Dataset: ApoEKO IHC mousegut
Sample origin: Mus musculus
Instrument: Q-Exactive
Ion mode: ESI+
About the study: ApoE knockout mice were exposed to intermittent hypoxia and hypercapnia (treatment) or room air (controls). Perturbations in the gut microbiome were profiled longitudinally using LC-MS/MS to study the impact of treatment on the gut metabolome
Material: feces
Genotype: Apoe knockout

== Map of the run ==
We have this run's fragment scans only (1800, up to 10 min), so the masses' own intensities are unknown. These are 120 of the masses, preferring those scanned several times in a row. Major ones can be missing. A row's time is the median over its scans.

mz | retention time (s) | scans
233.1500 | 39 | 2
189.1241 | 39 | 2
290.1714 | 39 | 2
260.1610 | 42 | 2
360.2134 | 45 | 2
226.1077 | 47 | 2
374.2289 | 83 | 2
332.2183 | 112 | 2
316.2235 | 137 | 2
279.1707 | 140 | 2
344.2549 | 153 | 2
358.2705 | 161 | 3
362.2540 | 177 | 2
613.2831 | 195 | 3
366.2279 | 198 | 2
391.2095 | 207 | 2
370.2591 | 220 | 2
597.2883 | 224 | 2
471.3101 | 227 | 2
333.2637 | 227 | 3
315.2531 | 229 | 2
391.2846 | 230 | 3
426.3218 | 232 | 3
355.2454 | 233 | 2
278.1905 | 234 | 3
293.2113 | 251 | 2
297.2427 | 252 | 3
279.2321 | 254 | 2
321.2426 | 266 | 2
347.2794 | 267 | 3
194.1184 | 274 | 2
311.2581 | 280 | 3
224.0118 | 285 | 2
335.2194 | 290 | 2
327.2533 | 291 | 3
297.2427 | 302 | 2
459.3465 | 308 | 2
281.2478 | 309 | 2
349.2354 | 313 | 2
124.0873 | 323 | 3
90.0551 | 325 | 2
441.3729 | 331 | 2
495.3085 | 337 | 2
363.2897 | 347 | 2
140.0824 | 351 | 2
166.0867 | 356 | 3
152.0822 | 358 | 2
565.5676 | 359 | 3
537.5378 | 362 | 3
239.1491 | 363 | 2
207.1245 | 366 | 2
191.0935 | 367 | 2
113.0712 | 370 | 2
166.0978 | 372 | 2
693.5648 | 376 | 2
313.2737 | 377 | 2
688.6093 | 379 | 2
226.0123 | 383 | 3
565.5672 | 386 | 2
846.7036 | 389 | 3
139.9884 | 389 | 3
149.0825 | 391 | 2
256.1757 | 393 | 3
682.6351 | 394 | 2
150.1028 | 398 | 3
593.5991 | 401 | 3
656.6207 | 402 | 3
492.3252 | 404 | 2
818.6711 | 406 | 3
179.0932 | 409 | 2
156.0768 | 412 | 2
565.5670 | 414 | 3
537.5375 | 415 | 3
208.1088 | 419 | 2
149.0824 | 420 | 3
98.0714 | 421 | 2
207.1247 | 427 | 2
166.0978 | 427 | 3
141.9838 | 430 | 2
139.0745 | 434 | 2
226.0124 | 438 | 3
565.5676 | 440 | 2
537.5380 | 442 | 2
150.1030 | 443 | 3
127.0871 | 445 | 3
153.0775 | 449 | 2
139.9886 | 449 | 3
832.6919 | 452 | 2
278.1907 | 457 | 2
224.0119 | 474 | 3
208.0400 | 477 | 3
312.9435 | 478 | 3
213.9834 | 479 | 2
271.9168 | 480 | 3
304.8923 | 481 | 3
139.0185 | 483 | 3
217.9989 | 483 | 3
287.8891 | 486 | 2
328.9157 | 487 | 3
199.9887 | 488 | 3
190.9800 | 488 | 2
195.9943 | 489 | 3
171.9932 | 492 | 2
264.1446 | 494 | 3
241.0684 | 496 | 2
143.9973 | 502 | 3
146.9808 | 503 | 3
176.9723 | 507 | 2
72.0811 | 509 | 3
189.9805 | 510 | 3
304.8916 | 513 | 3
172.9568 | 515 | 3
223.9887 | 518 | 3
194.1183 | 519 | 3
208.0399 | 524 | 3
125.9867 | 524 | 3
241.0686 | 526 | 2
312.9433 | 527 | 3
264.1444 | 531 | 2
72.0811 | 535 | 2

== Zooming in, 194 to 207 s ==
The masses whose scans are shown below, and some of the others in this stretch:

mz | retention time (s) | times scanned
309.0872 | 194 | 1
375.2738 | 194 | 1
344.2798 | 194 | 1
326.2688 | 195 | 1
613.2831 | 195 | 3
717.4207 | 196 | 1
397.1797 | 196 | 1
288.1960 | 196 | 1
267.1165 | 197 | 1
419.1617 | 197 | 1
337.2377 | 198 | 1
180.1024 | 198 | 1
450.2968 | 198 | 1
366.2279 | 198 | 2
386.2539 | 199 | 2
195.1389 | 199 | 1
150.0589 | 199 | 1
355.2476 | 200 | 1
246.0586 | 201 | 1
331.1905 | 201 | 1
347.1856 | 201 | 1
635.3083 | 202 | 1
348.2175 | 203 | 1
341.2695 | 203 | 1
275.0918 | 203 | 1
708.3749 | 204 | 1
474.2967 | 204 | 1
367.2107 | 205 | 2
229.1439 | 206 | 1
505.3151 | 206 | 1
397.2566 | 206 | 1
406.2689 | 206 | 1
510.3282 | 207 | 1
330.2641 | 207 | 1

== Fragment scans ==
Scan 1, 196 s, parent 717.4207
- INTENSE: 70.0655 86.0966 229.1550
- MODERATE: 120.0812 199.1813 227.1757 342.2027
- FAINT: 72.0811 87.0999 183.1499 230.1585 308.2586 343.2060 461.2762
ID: Likely formula C36H56N6O9 ([M+H]+, ion C36H57N6O9+). (p = 0.80).
Peak formulas, by exact mass: m/z 342.2027 C16H28N3O5+; m/z 308.2586 C19H34NO2+; m/z 229.1550 C11H21N2O3+; m/z 227.1757 C12H23N2O2+; m/z 199.1813 C11H23N2O+; m/z 183.1499 C10H19N2O+; m/z 120.0812 C8H10N+; m/z 86.0966 C5H12N+; m/z 72.0811 C4H10N+; m/z 70.0655 C4H8N+

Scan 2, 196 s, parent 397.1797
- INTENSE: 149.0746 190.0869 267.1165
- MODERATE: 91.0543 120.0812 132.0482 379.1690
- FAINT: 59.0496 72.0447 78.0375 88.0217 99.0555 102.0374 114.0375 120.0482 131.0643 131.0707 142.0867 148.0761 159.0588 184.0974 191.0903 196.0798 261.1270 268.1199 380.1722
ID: Likely formula C19H28N2O5S ([M+H]+, ion C19H29N2O5S+). (p = 0.97).
Peak formulas, by exact mass: m/z 379.1690 C19H27N2O4S+ (loss of H2O); m/z 267.1165 C13H19N2O2S+; m/z 261.1270 C11H21N2O3S+; m/z 196.0798 C10H14NOS+; m/z 190.0869 C11H12NO2+; m/z 184.0974 C9H14NO3+; m/z 159.0588 C6H11N2OS+; m/z 149.0746 C5H13N2OS+; m/z 148.0761 C9H10NO+; m/z 142.0867 C7H12NO2+; m/z 132.0482 C5H10NOS+; m/z 131.0707 C6H11O3+; m/z 131.0643 C5H11N2S+; m/z 120.0812 C8H10N+; m/z 120.0482 C4H10NOS+; m/z 114.0375 C5H8NS+; m/z 102.0374 C4H8NS+; m/z 99.0555 C4H7N2O+; m/z 91.0543 C7H7+; m/z 88.0217 C3H6NS+; m/z 78.0375 C2H8NS+; m/z 72.0447 C3H6NO+; m/z 59.0496 C3H7O+
Possible structures for C19H28N2O5S [M+H]+ (probability): CC(C)(CO)C(O)C(=O)NCCC(=O)NCCSC(=O)Cc1ccccc1 (in silico) 24%; something else 76%

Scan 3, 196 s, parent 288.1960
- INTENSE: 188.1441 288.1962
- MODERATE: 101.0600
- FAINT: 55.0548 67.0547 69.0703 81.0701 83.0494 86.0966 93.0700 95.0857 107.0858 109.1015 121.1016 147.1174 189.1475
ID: Best ion formula, uncertain: C18H26NO2+. (p = 0.78).
Peak formulas, by exact mass: m/z 288.1962 C18H26NO2+ (precursor); m/z 188.1441 C13H18N+; m/z 147.1174 C11H15+; m/z 121.1016 C9H13+; m/z 109.1015 C8H13+; m/z 107.0858 C8H11+; m/z 101.0600 C5H9O2+; m/z 95.0857 C7H11+; m/z 93.0700 C7H9+; m/z 86.0966 C5H12N+; m/z 83.0494 C5H7O+; m/z 81.0701 C6H9+; m/z 69.0703 C5H9+; m/z 67.0547 C5H7+; m/z 55.0548 C4H7+

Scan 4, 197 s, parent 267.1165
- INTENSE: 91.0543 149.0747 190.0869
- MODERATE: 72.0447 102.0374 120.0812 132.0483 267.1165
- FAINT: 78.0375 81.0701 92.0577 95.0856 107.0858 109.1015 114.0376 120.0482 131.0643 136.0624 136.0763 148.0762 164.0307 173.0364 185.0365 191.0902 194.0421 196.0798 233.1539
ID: Likely 3-[(2-phenylacetyl)amino]-N-(2-sulfanylethyl)propanamide, O=C(CCNC(=O)Cc1ccccc1)NCCS (C13H18N2O2S, [M+H]+). (p = 0.76).
Peak formulas, by exact mass: m/z 267.1165 C13H19N2O2S+ (precursor); m/z 196.0798 C10H14NOS+ (loss of C3H5NO); m/z 190.0869 C11H12NO2+ (piece *C(=O)CCNC(=O)Cc1ccccc1); m/z 149.0747 C5H13N2OS+ (piece *NCCC(=O)NCCS); m/z 148.0762 C9H10NO+ (piece *CNC(=O)Cc1ccccc1); m/z 136.0763 C8H10NO+ (piece *NC(=O)Cc1ccccc1); m/z 132.0483 C5H10NOS+ (piece *CCC(=O)NCCS); m/z 131.0643 C5H11N2S+; m/z 120.0812 C8H10N+; m/z 120.0482 C4H10NOS+ (piece *CC(=O)NCCS); m/z 114.0376 C5H8NS+; m/z 109.1015 C8H13+; m/z 107.0858 C8H11+; m/z 102.0374 C4H8NS+; m/z 95.0856 C7H11+; m/z 91.0543 C7H7+ benzyl/tropylium; m/z 81.0701 C6H9+; m/z 78.0375 C2H8NS+; m/z 72.0447 C3H6NO+
Possible structures for C13H18N2O2S [M+H]+ (probability): 3-[(2-phenylacetyl)amino]-N-(2-sulfanylethyl)propanamide, O=C(CCNC(=O)Cc1ccccc1)NCCS 76%; something else 24%

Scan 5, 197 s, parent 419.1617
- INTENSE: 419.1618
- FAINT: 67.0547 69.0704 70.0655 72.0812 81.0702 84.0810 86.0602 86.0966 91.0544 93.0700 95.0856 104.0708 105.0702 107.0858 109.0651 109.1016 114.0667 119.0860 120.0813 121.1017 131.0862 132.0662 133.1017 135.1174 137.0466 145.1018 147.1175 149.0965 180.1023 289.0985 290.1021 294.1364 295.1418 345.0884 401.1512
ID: Appears at about the same time as scan 2, and the two masses fit one molecule, C19H28N2O5S, as [M+H]+ there and [M+Na]+ here. That would make the ion C19H28N2NaO5S+.
Peak formulas, by exact mass: m/z 419.1618 C19H28N2NaO5S+ (precursor); m/z 401.1512 C19H26N2NaO4S+ (loss of H2O); m/z 345.0884 C15H18N2NaO4S+ (loss of C4H10O); m/z 295.1418 C16H20N2NaO2+; m/z 294.1364 C18H18N2O2+•; m/z 289.0985 C13H18N2NaO2S+; m/z 180.1023 C10H14NO2+; m/z 149.0965 C10H13O+; m/z 147.1175 C11H15+; m/z 145.1018 C11H13+; m/z 137.0466 C7H7NO2+•; m/z 135.1174 C10H15+; m/z 133.1017 C10H13+; m/z 132.0662 C5H10NO3+; m/z 131.0862 C10H11+; m/z 121.1017 C9H13+; m/z 120.0813 C8H10N+; m/z 119.0860 C9H11+; m/z 109.1016 C8H13+; m/z 109.0651 C7H9O+; m/z 107.0858 C8H11+; m/z 105.0702 C8H9+; m/z 104.0708 C4H10NO2+; m/z 95.0856 C7H11+; m/z 93.0700 C7H9+; m/z 91.0544 C7H7+; m/z 86.0966 C5H12N+; m/z 86.0602 C4H8NO+; m/z 84.0810 C5H10N+; m/z 81.0702 C6H9+; m/z 72.0812 C4H10N+; m/z 70.0655 C4H8N+; m/z 69.0704 C5H9+; m/z 67.0547 C5H7+

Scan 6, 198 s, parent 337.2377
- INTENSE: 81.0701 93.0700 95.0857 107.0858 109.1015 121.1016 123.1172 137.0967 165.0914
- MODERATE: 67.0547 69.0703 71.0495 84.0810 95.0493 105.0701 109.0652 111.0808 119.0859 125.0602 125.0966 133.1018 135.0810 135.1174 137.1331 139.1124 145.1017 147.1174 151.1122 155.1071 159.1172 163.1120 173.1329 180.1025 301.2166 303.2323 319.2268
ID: Precursor loses H2O to 319.2268, 2 H2O to 301.2166. Low-mass fragments fit 173.1329 C13H17+, 163.1120 C11H15O+, 159.1172 C12H15+, 155.1071 C9H15O2+, 151.1122 C10H15O+, 147.1174 C11H15+, 145.1017 C11H13+, 139.1124 C9H15O+, 137.1331 C10H17+, 137.0967 C9H13O+, 135.1174 C10H15+, 135.0810 C9H11O+, 133.1018 C10H13+, 125.0966 C8H13O+, 125.0602 C7H9O2+, 123.1172 C9H15+, 121.1016 C9H13+, 119.0859 C9H11+, 111.0808 C7H11O+, 109.1015 C8H13+, 109.0652 C7H9O+, 107.0858 C8H11+, 105.0701 C8H9+, 95.0857 C7H11+, 95.0493 C6H7O+, 93.0700 C7H9+, 84.0810 C5H10N+, 81.0701 C6H9+, 71.0495 C4H7O+, 69.0703 C5H9+, 67.0547 C5H7+.

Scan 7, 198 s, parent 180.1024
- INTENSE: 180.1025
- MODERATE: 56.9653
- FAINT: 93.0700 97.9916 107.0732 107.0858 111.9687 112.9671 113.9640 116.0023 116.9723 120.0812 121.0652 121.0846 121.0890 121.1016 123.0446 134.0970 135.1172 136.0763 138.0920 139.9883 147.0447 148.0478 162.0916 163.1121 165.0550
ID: Composition C10H14NO2+; not identified further.

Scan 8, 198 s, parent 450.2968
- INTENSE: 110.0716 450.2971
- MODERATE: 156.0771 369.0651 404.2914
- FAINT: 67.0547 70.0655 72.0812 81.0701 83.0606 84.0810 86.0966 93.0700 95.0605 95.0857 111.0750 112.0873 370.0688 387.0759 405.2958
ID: Best ion formula, uncertain: C24H40N3O5+. (p = 0.53).
Peak formulas, by exact mass: m/z 450.2971 C24H40N3O5+ (precursor); m/z 404.2914 C23H38N3O3+ (loss of CH2O2); m/z 156.0771 C6H10N3O2+; m/z 112.0873 C5H10N3+; m/z 110.0716 C5H8N3+; m/z 95.0857 C7H11+; m/z 95.0605 C5H7N2+; m/z 93.0700 C7H9+; m/z 86.0966 C5H12N+; m/z 84.0810 C5H10N+; m/z 83.0606 C4H7N2+; m/z 81.0701 C6H9+; m/z 72.0812 C4H10N+; m/z 70.0655 C4H8N+; m/z 67.0547 C5H7+

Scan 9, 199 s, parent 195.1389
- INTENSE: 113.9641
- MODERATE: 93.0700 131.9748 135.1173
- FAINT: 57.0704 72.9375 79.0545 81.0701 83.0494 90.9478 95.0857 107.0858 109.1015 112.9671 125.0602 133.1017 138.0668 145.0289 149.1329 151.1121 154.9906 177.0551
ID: Likely formula C12H18O2 ([M+H]+, ion C12H19O2+). Much of the strong signal is not assigned to this ion.

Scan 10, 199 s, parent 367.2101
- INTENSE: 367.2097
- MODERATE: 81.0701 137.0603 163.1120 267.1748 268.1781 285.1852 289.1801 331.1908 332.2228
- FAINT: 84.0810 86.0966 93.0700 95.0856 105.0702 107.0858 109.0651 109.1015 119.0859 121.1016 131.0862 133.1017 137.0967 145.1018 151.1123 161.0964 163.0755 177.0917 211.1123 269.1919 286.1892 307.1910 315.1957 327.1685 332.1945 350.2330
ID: Low-mass fragments fit 163.1120 C11H15O+, 151.1123 C10H15O+, 145.1018 C11H13+, 137.0967 C9H13O+, 137.0603 C8H9O2+, 133.1017 C10H13+, 131.0862 C10H11+, 121.1016 C9H13+, 119.0859 C9H11+, 109.1015 C8H13+, 109.0651 C7H9O+, 107.0858 C8H11+, 105.0702 C8H9+, 95.0856 C7H11+, 93.0700 C7H9+, 86.0966 C5H12N+, 84.0810 C5H10N+, 81.0701 C6H9+.

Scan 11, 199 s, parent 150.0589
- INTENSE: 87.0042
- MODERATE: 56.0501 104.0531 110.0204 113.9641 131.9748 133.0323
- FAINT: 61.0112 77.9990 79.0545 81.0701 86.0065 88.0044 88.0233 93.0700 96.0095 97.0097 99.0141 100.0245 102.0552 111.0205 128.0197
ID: Composition C5H12NO2S+; not identified further. Much of the strong signal is not assigned to this ion.

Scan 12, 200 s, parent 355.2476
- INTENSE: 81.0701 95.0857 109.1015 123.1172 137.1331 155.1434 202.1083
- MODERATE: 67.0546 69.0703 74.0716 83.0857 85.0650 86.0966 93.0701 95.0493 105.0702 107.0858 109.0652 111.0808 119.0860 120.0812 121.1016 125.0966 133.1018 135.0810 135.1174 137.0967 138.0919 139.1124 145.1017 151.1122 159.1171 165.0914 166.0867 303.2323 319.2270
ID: Precursor loses 2 H2O to 319.2270. Low-mass fragments fit 159.1171 C12H15+, 155.1434 C10H19O+, 151.1122 C10H15O+, 145.1017 C11H13+, 139.1124 C9H15O+, 138.0919 C8H12NO+, 137.1331 C10H17+, 137.0967 C9H13O+, 135.1174 C10H15+, 135.0810 C9H11O+, 133.1018 C10H13+, 125.0966 C8H13O+, 123.1172 C9H15+, 121.1016 C9H13+, 120.0812 C8H10N+, 119.0860 C9H11+, 111.0808 C7H11O+, 109.1015 C8H13+, 109.0652 C7H9O+, 107.0858 C8H11+, 105.0702 C8H9+, 95.0857 C7H11+, 95.0493 C6H7O+, 93.0701 C7H9+, 86.0966 C5H12N+, 85.0650 C5H9O+, 83.0857 C6H11+, 81.0701 C6H9+, 74.0716 C2H8N3+, 69.0703 C5H9+, 67.0546 C5H7+.

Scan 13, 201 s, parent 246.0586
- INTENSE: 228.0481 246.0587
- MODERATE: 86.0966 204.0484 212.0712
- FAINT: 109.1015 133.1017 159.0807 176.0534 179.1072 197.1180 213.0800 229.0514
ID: Likely formula C13H11NO2S ([M+H]+, ion C13H12NO2S+). (p = 0.94).
Peak formulas, by exact mass: m/z 246.0587 C13H12NO2S+ (precursor); m/z 228.0481 C13H10NOS+ (loss of H2O); m/z 212.0712 C13H10NO2+ (loss of H2S); m/z 204.0484 C11H10NOS+ (loss of C2H2O); m/z 176.0534 C10H10NS+ (loss of C3H2O2); m/z 159.0807 C11H11O+ (loss of C2HNOS)

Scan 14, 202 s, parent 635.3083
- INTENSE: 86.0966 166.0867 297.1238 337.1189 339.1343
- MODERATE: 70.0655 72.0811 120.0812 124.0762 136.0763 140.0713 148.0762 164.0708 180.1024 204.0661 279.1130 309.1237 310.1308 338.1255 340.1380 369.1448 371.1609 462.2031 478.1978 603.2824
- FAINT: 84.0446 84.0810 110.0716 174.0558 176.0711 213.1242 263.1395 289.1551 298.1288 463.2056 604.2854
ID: Likely formula C34H42N4O8 ([M+H]+, ion C34H43N4O8+). (p = 0.90). Class: Tetrapyrroles and derivatives.
Peak formulas, by exact mass: m/z 603.2824 C33H39N4O7+ (loss of CH4O); m/z 478.1978 C26H28N3O6+; m/z 462.2031 C26H28N3O5+; m/z 371.1609 C20H23N2O5+; m/z 369.1448 C20H21N2O5+; m/z 339.1343 C19H19N2O4+; m/z 338.1255 C16H20NO7+; m/z 337.1189 C19H17N2O4+; m/z 309.1237 C18H17N2O3+; m/z 297.1238 C17H17N2O3+; m/z 289.1551 C16H21N2O3+; m/z 279.1130 C17H15N2O2+; m/z 263.1395 C14H19N2O3+; m/z 213.1242 C10H17N2O3+; m/z 204.0661 C11H10NO3+; m/z 180.1024 C10H14NO2+; m/z 176.0711 C10H10NO2+; m/z 174.0558 C10H8NO2+; m/z 166.0867 C9H12NO2+; m/z 164.0708 C9H10NO2+; m/z 148.0762 C9H10NO+; m/z 140.0713 C7H10NO2+; m/z 136.0763 C8H10NO+; m/z 124.0762 C7H10NO+; m/z 120.0812 C8H10N+; m/z 110.0716 C5H8N3+; m/z 86.0966 C5H12N+; m/z 84.0810 C5H10N+; m/z 84.0446 C4H6NO+; m/z 72.0811 C4H10N+; m/z 70.0655 C4H8N+
Possible structures for C34H42N4O8 [M+H]+ (probability): CCC1=C(C)C(Cc2[nH]c(C3c4[nH]c(CC5NC(=O)C(C)=C5CCO)c(C)c4C(=O)C3C(=O)OC)c(CCC(=O)O)c2C)NC1=O (in silico) 12%; something else 88%

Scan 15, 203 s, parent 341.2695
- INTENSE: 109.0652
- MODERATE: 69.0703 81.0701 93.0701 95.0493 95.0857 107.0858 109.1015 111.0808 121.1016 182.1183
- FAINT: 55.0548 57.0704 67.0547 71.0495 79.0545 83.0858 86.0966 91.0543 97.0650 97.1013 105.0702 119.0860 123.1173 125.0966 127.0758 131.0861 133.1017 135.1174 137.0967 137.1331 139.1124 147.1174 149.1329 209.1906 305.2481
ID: Composition C20H37O4+; not identified further. (p = 1.00).
Peak formulas, by exact mass: m/z 305.2481 C20H33O2+ (loss of 2 H2O); m/z 209.1906 C14H25O+; m/z 149.1329 C11H17+; m/z 147.1174 C11H15+; m/z 139.1124 C9H15O+; m/z 137.1331 C10H17+; m/z 137.0967 C9H13O+; m/z 135.1174 C10H15+; m/z 133.1017 C10H13+; m/z 131.0861 C10H11+; m/z 127.0758 C7H11O2+; m/z 125.0966 C8H13O+; m/z 123.1173 C9H15+; m/z 121.1016 C9H13+; m/z 119.0860 C9H11+; m/z 111.0808 C7H11O+; m/z 109.1015 C8H13+; m/z 109.0652 C7H9O+; m/z 107.0858 C8H11+; m/z 105.0702 C8H9+; m/z 97.1013 C7H13+; m/z 97.0650 C6H9O+; m/z 95.0857 C7H11+; m/z 95.0493 C6H7O+; m/z 93.0701 C7H9+; m/z 91.0543 C7H7+; m/z 83.0858 C6H11+; m/z 81.0701 C6H9+; m/z 79.0545 C6H7+; m/z 71.0495 C4H7O+; m/z 69.0703 C5H9+; m/z 67.0547 C5H7+; m/z 57.0704 C4H9+; m/z 55.0548 C4H7+

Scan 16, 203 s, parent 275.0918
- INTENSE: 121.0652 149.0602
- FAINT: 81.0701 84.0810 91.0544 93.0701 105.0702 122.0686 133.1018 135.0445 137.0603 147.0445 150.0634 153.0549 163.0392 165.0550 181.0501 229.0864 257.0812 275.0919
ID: Likely formula C15H14O5 ([M+H]+, ion C15H15O5+). (p = 0.96). Class: Stilbenes.
Peak formulas, by exact mass: m/z 275.0919 C15H15O5+ (precursor); m/z 257.0812 C15H13O4+ (loss of H2O); m/z 229.0864 C14H13O3+ (loss of CH2O2); m/z 181.0501 C9H9O4+ (loss of C6H6O); m/z 165.0550 C9H9O3+; m/z 163.0392 C9H7O3+; m/z 153.0549 C8H9O3+; m/z 149.0602 C9H9O2+; m/z 147.0445 C9H7O2+; m/z 137.0603 C8H9O2+; m/z 135.0445 C8H7O2+; m/z 121.0652 C8H9O+; m/z 105.0702 C8H9+; m/z 93.0701 C7H9+; m/z 91.0544 C7H7+; m/z 81.0701 C6H9+
Possible structures for C15H14O5 [M+H]+ (probability): 6'-Hydroxy-O-desmethylangolensin, CC(C(=O)c1c(O)cc(O)cc1O)c1ccc(O)cc1 27%; 3'-Hydroxy-O-desmethylangolensin, CC(C(=O)c1ccc(O)c(O)c1O)c1ccc(O)cc1 17%; 5'-Hydroxy-O-desmethylangolensin, CC(C(=O)c1cc(O)c(O)cc1O)c1ccc(O)cc1 14%; 2,5-dihydroxy-4-[1-(4-hydroxyphenyl)ethyl]benzoic acid, CC(c1ccc(O)cc1)c1cc(O)c(C(=O)O)cc1O 4%; something else 38%

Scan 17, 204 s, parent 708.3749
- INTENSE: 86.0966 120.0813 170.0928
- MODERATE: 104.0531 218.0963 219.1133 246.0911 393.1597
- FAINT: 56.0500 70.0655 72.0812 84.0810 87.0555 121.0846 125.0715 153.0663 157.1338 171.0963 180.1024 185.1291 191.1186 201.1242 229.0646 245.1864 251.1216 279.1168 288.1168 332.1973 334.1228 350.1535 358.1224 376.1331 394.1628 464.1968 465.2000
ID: Best ion formula, uncertain: C33H54N7O8S+. This ion alone may not settle the call. (p = 0.57).
Peak formulas, by exact mass: m/z 464.1968 C21H30N5O5S+; m/z 332.1973 C18H26N3O3+; m/z 251.1216 C13H19N2OS+; m/z 245.1864 C12H25N2O3+; m/z 219.1133 C12H15N2O2+; m/z 201.1242 C9H17N2O3+; m/z 191.1186 C11H15N2O+; m/z 185.1291 C9H17N2O2+; m/z 170.0928 C7H12N3O2+; m/z 157.1338 C8H17N2O+; m/z 153.0663 C7H9N2O2+; m/z 125.0715 C6H9N2O+; m/z 120.0813 C8H10N+; m/z 104.0531 C4H10NS+; m/z 87.0555 C3H7N2O+; m/z 86.0966 C5H12N+; m/z 84.0810 C5H10N+; m/z 72.0812 C4H10N+; m/z 70.0655 C4H8N+; m/z 56.0500 C3H6N+

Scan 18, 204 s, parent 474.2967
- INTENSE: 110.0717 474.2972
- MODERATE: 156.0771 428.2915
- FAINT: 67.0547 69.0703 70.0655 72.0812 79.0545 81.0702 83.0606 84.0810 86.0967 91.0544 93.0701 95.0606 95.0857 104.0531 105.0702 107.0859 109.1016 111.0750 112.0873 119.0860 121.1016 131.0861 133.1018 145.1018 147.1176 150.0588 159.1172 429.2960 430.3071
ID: Composition C26H40N3O5+; not identified further. (p = 0.97).
Peak formulas, by exact mass: m/z 474.2972 C26H40N3O5+ (precursor); m/z 430.3071 C25H40N3O3+ (loss of CO2); m/z 428.2915 C25H38N3O3+ (loss of CH2O2); m/z 159.1172 C12H15+; m/z 156.0771 C6H10N3O2+; m/z 147.1176 C11H15+; m/z 145.1018 C11H13+; m/z 133.1018 C10H13+; m/z 131.0861 C10H11+; m/z 121.1016 C9H13+; m/z 119.0860 C9H11+; m/z 112.0873 C5H10N3+; m/z 110.0717 C5H8N3+; m/z 109.1016 C8H13+; m/z 107.0859 C8H11+; m/z 105.0702 C8H9+; m/z 95.0857 C7H11+; m/z 95.0606 C5H7N2+; m/z 93.0701 C7H9+; m/z 91.0544 C7H7+; m/z 86.0967 C5H12N+; m/z 84.0810 C5H10N+; m/z 83.0606 C4H7N2+; m/z 81.0702 C6H9+; m/z 79.0545 C6H7+; m/z 72.0812 C4H10N+; m/z 70.0655 C4H8N+; m/z 69.0703 C5H9+; m/z 67.0547 C5H7+

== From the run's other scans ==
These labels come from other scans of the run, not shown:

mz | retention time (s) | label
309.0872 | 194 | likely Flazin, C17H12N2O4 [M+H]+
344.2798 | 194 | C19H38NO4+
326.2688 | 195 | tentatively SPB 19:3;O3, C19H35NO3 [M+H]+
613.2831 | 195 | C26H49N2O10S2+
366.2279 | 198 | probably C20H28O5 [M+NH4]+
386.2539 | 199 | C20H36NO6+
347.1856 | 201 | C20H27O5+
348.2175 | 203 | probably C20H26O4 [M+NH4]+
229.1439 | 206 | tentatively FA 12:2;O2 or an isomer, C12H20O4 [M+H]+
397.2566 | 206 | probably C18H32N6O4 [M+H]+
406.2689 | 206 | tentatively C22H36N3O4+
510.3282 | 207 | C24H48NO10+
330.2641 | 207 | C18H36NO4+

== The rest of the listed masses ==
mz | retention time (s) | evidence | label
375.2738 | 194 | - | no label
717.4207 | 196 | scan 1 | probably C36H56N6O9 [M+H]+
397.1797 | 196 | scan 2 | probably C19H28N2O5S [M+H]+
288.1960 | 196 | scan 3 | tentatively C18H26NO2+
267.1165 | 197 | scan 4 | likely 3-[(2-phenylacetyl)amino]-N-(2-sulfanylethyl)propanamide, C13H18N2O2S [M+H]+
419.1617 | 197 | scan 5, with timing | probably [M+Na]+ of the molecule that gives 397.1797 (C19H28N2O5S)
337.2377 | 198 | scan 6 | no label
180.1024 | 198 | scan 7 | probably C10H14NO2+
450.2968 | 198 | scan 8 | tentatively C24H40N3O5+
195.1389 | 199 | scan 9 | probably C12H18O2 [M+H]+ (the spectrum may be mixed)
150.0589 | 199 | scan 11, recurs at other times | probably C5H12NO2S+ (the spectrum may be mixed) (perhaps background, or a peak's tail)
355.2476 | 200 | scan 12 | no label
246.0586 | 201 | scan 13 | probably C13H11NO2S [M+H]+
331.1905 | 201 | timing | probably [M+H-H2O]+ of the molecule that gives 366.2279 (C20H28O5)
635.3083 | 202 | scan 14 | probably C34H42N4O8 [M+H]+
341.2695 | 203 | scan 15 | C20H37O4+
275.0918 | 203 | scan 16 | probably C15H14O5 [M+H]+
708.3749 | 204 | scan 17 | tentatively C33H54N7O8S+
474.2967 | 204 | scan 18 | C26H40N3O5+
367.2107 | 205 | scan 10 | no label
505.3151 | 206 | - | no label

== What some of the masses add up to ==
- At 196 s, 2 masses probably come from one molecule, C19H28N2O5S: 397.1797 [M+H]+ and 419.1617 [M+Na]+.
- At 198 s, 2 masses probably come from one molecule, C20H28O5: 366.2279 [M+NH4]+ and 331.1905 [M+H-H2O]+.